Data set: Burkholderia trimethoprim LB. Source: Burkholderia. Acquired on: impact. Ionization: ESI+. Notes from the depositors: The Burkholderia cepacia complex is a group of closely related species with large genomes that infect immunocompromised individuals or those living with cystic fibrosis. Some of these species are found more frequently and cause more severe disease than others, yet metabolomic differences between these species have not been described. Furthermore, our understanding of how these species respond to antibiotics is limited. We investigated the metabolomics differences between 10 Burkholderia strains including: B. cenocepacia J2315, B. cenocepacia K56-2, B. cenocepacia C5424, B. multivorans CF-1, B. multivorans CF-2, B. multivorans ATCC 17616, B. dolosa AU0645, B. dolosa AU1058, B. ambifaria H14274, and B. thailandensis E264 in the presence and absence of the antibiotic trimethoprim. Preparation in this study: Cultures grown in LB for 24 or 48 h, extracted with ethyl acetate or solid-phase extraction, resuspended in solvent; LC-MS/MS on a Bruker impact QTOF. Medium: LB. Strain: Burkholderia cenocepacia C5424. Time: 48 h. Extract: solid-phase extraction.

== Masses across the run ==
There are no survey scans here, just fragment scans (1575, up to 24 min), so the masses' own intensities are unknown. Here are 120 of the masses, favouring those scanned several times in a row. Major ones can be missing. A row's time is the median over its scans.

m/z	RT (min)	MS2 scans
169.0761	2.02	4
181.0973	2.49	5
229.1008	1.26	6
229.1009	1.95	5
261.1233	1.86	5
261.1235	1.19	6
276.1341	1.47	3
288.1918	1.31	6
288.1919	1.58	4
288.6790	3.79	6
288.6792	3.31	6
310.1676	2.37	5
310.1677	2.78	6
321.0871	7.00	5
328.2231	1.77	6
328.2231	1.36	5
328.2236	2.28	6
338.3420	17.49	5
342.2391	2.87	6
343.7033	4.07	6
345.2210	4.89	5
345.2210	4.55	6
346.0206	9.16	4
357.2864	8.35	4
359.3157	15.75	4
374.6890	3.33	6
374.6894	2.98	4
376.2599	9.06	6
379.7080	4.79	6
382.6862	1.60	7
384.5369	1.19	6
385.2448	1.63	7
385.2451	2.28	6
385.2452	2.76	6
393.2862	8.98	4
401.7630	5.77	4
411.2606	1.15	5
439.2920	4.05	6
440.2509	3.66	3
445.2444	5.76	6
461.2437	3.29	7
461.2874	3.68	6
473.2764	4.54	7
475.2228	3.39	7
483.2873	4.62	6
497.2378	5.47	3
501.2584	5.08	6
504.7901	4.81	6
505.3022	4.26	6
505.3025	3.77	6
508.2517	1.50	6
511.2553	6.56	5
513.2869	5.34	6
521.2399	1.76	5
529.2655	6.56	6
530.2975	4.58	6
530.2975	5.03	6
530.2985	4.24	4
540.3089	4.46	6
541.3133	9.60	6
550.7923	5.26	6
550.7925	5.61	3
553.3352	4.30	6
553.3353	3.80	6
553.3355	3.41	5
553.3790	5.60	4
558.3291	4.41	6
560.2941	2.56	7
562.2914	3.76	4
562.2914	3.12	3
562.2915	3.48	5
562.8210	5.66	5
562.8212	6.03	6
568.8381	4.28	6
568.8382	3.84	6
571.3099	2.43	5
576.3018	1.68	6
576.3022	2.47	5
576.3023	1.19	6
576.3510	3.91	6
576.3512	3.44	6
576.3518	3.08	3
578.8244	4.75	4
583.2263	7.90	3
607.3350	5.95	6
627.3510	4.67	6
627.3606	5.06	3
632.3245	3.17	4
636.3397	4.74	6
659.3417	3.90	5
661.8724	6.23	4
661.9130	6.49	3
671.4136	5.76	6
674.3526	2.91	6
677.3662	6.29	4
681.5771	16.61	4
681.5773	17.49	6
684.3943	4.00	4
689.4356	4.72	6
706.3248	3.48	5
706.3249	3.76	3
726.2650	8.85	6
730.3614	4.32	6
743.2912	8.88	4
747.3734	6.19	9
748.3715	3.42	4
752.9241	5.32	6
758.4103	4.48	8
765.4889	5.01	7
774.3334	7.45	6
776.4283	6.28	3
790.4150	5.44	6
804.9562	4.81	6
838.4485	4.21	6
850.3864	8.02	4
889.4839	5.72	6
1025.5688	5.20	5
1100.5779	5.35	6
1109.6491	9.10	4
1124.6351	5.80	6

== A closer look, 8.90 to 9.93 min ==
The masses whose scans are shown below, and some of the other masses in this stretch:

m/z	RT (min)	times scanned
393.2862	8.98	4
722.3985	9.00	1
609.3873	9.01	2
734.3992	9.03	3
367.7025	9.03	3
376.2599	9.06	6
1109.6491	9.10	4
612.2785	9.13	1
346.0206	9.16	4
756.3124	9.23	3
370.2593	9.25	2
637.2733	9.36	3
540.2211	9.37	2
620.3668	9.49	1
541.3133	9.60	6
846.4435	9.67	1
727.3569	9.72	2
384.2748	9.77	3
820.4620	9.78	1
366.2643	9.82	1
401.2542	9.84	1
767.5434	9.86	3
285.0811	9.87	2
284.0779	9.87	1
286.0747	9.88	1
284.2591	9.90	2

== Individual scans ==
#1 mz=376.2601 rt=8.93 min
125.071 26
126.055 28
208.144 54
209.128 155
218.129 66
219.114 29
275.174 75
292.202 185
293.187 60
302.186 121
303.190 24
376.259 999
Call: Likely CC(C)(C)C(=O)Nc1cc(NC(=O)C(C)(C)C)cc(NC(=O)C(C)(C)C)c1 (C21H33N3O3, [M+H]+). Confidence 0.71. Likely class: Benzene and substituted derivatives.
Peak assignments: 125.071 = C6H9N2O+ | 126.055 = C6H8NO2+ | 208.144 = C11H18N3O+ | 209.128 = C11H17N2O2+ | 218.129 = C12H16N3O+ | 275.174 = C16H23N2O2+ (*c1cc(NC(=O)C(C)(C)C)cc(NC(=O)C(C)(C)C)c1) | 292.202 = C16H26N3O2+ (*Nc1cc(NC(=O)C(C)(C)C)cc(NC(=O)C(C)(C)C)c1) | 293.187 = C16H25N2O3+ (loss of C5H9N) | 302.186 = C17H24N3O2+ (loss of C4H10O) | 376.259 = C21H34N3O3+ (precursor)
Candidates for C21H33N3O3 [M+H]+, with the chance of each: CC(C)(C)C(=O)Nc1cc(NC(=O)C(C)(C)C)cc(NC(=O)C(C)(C)C)c1 0.71 | other 0.29

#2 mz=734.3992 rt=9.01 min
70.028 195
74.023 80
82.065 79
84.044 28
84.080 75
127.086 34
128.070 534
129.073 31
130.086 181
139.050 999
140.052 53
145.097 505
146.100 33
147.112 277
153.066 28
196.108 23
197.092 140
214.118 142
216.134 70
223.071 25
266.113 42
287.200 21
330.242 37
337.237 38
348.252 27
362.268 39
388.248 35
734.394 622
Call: Fragments with one fitting formula: 147.112 C6H15N2O2+, 145.097 C6H13N2O2+, 139.050 C6H7N2O2+, 130.086 C6H12NO2+, 128.070 C6H10NO2+, 84.080 C5H10N+, 82.065 C5H8N+, 74.023 C2H4NO2+, 70.028 C3H4NO+. Candidate ion formulas, none certain: C39H57N3NaO9+, score 0.48.

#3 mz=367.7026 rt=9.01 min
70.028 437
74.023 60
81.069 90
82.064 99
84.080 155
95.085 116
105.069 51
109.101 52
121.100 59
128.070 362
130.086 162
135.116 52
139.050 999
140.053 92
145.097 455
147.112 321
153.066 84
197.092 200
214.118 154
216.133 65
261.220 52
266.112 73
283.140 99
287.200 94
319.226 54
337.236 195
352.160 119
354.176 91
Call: Fragments with one fitting formula: 153.066 C7H9N2O2+, 147.112 C6H15N2O2+, 145.097 C6H13N2O2+, 139.050 C6H7N2O2+, 109.101 C8H13+, 95.085 C7H11+, 84.080 C5H10N+, 82.064 C5H8N+, 74.023 C2H4NO2+, 70.028 C3H4NO+. Possible markers: 84.080 (lysine or pipecolate immonium).

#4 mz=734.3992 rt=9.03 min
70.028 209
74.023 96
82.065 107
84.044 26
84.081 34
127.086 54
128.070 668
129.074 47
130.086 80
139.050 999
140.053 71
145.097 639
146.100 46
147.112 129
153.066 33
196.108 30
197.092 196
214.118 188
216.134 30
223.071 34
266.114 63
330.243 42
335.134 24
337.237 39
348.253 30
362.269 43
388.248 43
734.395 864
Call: Fragments with one fitting formula: 147.112 C6H15N2O2+, 145.097 C6H13N2O2+, 139.050 C6H7N2O2+, 130.086 C6H12NO2+, 128.070 C6H10NO2+, 127.086 C6H11N2O+, 82.065 C5H8N+, 74.023 C2H4NO2+, 70.028 C3H4NO+.

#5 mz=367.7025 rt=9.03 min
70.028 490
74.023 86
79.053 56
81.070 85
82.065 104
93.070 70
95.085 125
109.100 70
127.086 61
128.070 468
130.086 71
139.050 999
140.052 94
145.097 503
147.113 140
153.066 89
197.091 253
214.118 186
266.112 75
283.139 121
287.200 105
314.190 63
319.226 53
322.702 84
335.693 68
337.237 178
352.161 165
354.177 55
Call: Fragments with one fitting formula: 153.066 C7H9N2O2+, 147.113 C6H15N2O2+, 145.097 C6H13N2O2+, 139.050 C6H7N2O2+, 130.086 C6H12NO2+, 128.070 C6H10NO2+, 127.086 C6H11N2O+, 95.085 C7H11+, 93.070 C7H9+, 82.065 C5H8N+, 81.070 C6H9+, 74.023 C2H4NO2+, 70.028 C3H4NO+.

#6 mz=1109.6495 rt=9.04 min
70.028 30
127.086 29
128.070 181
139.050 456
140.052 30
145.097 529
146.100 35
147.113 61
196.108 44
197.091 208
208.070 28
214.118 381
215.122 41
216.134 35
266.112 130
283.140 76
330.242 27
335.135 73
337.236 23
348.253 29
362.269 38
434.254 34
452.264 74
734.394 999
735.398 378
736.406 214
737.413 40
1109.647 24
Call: Fragments with one fitting formula: 147.113 C6H15N2O2+, 145.097 C6H13N2O2+, 139.050 C6H7N2O2+, 128.070 C6H10NO2+.

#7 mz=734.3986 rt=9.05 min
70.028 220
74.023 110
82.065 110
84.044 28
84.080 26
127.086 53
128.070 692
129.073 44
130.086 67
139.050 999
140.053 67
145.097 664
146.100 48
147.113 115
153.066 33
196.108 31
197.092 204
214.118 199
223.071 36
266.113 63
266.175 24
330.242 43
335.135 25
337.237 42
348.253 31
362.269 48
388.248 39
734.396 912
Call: Fragments with one fitting formula: 147.113 C6H15N2O2+, 145.097 C6H13N2O2+, 139.050 C6H7N2O2+, 130.086 C6H12NO2+, 128.070 C6H10NO2+, 82.065 C5H8N+, 74.023 C2H4NO2+, 70.028 C3H4NO+.

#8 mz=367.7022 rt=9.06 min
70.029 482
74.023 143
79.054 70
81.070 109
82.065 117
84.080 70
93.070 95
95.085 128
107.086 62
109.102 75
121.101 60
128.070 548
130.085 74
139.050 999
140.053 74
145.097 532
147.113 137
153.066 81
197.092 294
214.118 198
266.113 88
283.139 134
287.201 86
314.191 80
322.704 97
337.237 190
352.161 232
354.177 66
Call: Fragments with one fitting formula: 153.066 C7H9N2O2+, 145.097 C6H13N2O2+, 139.050 C6H7N2O2+, 128.070 C6H10NO2+, 121.101 C9H13+, 109.102 C8H13+, 107.086 C8H11+, 95.085 C7H11+, 93.070 C7H9+, 84.080 C5H10N+, 82.065 C5H8N+, 81.070 C6H9+, 79.054 C6H7+, 74.023 C2H4NO2+, 70.029 C3H4NO+.

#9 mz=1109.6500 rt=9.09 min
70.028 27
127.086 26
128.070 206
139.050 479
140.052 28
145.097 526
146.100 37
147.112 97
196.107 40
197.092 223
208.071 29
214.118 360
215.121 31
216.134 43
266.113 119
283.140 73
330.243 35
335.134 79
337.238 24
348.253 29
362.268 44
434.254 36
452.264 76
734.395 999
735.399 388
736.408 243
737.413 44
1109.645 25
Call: Fragments with one fitting formula: 147.112 C6H15N2O2+, 145.097 C6H13N2O2+, 139.050 C6H7N2O2+, 128.070 C6H10NO2+.

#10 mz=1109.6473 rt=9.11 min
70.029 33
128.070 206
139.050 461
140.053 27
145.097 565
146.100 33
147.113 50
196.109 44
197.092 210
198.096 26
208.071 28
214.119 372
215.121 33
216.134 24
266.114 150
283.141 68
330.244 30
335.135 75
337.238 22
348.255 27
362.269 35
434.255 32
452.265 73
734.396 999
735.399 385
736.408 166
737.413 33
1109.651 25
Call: Fragments with one fitting formula: 145.097 C6H13N2O2+, 139.050 C6H7N2O2+, 128.070 C6H10NO2+.

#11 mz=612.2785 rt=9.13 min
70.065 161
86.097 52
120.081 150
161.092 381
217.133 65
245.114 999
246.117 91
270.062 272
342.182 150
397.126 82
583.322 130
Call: Fragments with one fitting formula: 161.092 C6H13N2O3+, 120.081 C8H10N+, 86.097 C5H12N+, 70.065 C4H8N+. Possible markers: 70.065 (proline immonium).

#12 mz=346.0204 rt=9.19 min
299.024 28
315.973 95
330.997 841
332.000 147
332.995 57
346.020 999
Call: Candidate ion formulas, none certain: C16H12NO4S2+, score 0.23; C14H18BrClNO2+, score 0.11.

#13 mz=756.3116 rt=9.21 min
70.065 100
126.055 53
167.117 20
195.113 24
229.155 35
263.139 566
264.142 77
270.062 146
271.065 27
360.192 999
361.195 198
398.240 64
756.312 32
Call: Fragments with one fitting formula: 126.055 C6H8NO2+, 70.065 C4H8N+.

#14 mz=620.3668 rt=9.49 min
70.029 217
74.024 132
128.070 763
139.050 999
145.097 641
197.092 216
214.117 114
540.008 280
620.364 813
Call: Fragments with one fitting formula: 145.097 C6H13N2O2+, 139.050 C6H7N2O2+, 74.024 C2H4NO2+, 70.029 C3H4NO+. Candidate ion formulas, none certain: C29H55N3O9P+, score 0.19.

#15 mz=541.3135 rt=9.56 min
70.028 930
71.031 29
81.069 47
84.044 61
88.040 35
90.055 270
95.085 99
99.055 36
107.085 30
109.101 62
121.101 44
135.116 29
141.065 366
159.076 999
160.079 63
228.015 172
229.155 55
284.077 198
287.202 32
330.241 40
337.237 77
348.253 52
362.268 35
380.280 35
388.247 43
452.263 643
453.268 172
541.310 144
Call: Tentative composition C27H45N2O9+. Confidence 0.68.
Peak assignments: 70.028 = C3H4NO+ | 81.069 = C6H9+ | 84.044 = C4H6NO+ | 90.055 = C3H8NO2+ | 95.085 = C7H11+ | 109.101 = C8H13+ | 121.101 = C9H13+ | 141.065 = C6H9N2O2+ | 159.076 = C6H11N2O3+ | 284.077 = C12H14NO7+ | 337.237 = C20H33O4+ | 348.253 = C21H34NO3+ | 388.247 = C23H34NO4+ | 452.263 = C24H38NO7+ (loss of C3H7NO2) | 541.310 = C27H45N2O9+ (precursor)

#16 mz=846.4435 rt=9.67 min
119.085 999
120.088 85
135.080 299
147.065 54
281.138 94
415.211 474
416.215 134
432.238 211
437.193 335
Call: Tentative composition C48H64NO12+. This ion alone may not settle the call. Confidence 0.76.
Peak assignments: 119.085 = C9H11+ | 135.080 = C9H11O+ | 147.065 = C6H11O4+ | 281.138 = C15H21O5+ | 415.211 = C24H31O6+ | 432.238 = C24H34NO6+

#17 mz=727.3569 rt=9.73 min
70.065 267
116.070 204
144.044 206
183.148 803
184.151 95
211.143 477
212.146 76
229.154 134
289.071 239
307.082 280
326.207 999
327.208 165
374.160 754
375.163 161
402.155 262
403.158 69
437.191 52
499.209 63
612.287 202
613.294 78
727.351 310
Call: Fragments with one fitting formula: 116.070 C5H10NO2+, 70.065 C4H8N+. Possible markers: 70.065 (proline immonium).

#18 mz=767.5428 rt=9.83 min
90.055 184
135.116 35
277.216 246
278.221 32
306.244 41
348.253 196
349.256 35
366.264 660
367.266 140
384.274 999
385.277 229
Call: Tentative composition C42H75N2O10+. Confidence 0.71.
Peak assignments: 90.055 = C3H8NO2+ | 277.216 = C18H29O2+ | 348.253 = C21H34NO3+ | 366.264 = C21H36NO4+ | 384.274 = C21H38NO5+

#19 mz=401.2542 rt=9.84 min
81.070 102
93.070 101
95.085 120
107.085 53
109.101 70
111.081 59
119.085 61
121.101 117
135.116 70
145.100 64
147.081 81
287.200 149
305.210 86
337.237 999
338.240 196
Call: Ion C21H37O7+, likely [M+H]+ of C21H36O7; structure open. Confidence 0.77.
Peak assignments: 81.070 = C6H9+ | 93.070 = C7H9+ | 95.085 = C7H11+ | 107.085 = C8H11+ | 109.101 = C8H13+ | 111.081 = C7H11O+ | 119.085 = C9H11+ | 121.101 = C9H13+ | 135.116 = C10H15+ | 145.100 = C11H13+ | 147.081 = C10H11O+ | 287.200 = C19H27O2+ | 305.210 = C19H29O3+ | 337.237 = C20H33O4+ (loss of CH2O2 + H2O)

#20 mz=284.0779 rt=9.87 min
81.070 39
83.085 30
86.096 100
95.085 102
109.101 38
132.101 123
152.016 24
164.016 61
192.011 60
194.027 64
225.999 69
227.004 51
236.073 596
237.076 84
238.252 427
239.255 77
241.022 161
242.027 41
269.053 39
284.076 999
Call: Ion C13H18NO2S2+, likely [M+H]+ of C13H17NO2S2; structure open. Confidence 0.81.
Peak assignments: 81.070 = C6H9+ | 83.085 = C6H11+ | 86.096 = C5H12N+ | 95.085 = C7H11+ | 109.101 = C8H13+ | 132.101 = C6H14NO2+ | 152.016 = C7H6NOS+ | 164.016 = C8H6NOS+ | 192.011 = C9H6NO2S+ | 194.027 = C9H8NO2S+ (loss of C4H10S) | 225.999 = C9H8NO2S2+ (loss of C4H10) | 236.073 = C12H14NO2S+ (loss of CH4S) | 241.022 = C10H11NO2S2+• | 284.076 = C13H18NO2S2+ (precursor)

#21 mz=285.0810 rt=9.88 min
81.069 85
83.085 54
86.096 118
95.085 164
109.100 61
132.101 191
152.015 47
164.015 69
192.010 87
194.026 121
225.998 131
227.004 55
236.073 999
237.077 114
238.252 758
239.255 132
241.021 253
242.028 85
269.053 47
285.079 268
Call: Ion C13H18NO2S2+, likely [M+H]+ of C13H17NO2S2; structure open. What was isolated is the M+1 isotope of that ion. Confidence 0.77.

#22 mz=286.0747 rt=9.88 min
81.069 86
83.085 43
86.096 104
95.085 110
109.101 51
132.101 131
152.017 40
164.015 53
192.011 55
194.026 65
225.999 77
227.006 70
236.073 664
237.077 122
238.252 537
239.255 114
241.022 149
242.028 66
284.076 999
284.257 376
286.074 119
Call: Ion C13H18NO2S2+, likely [M+H]+ of C13H17NO2S2; structure open. What was isolated is the M+2 isotope of that ion. Confidence 0.71.

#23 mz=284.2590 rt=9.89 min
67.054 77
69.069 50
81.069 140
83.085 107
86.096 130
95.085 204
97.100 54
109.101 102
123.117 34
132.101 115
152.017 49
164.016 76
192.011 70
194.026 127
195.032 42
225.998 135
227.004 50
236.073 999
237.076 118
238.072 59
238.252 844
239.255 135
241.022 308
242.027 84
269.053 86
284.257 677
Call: Ion C17H34NO2+, likely [M+H]+ of C17H33NO2; structure open.

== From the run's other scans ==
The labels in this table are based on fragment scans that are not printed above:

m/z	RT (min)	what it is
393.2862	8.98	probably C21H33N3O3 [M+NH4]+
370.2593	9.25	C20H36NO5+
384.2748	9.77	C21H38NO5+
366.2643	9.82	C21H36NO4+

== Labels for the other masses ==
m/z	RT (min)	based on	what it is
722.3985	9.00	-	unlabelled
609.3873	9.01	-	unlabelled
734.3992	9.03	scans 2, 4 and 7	unlabelled
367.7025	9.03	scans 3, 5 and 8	unlabelled
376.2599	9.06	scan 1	likely CC(C)(C)C(=O)Nc1cc(NC(=O)C(C)(C)C)cc(NC(=O)C(C)(C)C)c1, C21H33N3O3 [M+H]+, usually a lab contaminant
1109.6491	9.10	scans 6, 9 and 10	unlabelled
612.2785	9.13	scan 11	unlabelled
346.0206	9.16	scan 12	unlabelled
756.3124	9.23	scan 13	unlabelled
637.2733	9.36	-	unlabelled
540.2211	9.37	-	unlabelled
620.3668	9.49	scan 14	unlabelled
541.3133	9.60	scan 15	tentatively C27H45N2O9+
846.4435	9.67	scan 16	tentatively C48H64NO12+
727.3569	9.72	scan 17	unlabelled
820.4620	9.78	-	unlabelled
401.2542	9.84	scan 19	probably C21H36O7 [M+H]+
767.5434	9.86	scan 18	tentatively C42H75N2O10+
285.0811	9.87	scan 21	perhaps an isotope peak of C13H18NO2S2+
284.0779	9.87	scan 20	probably C13H17NO2S2 [M+H]+
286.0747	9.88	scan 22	perhaps an isotope peak of C13H18NO2S2+
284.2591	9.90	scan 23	probably C17H33NO2 [M+H]+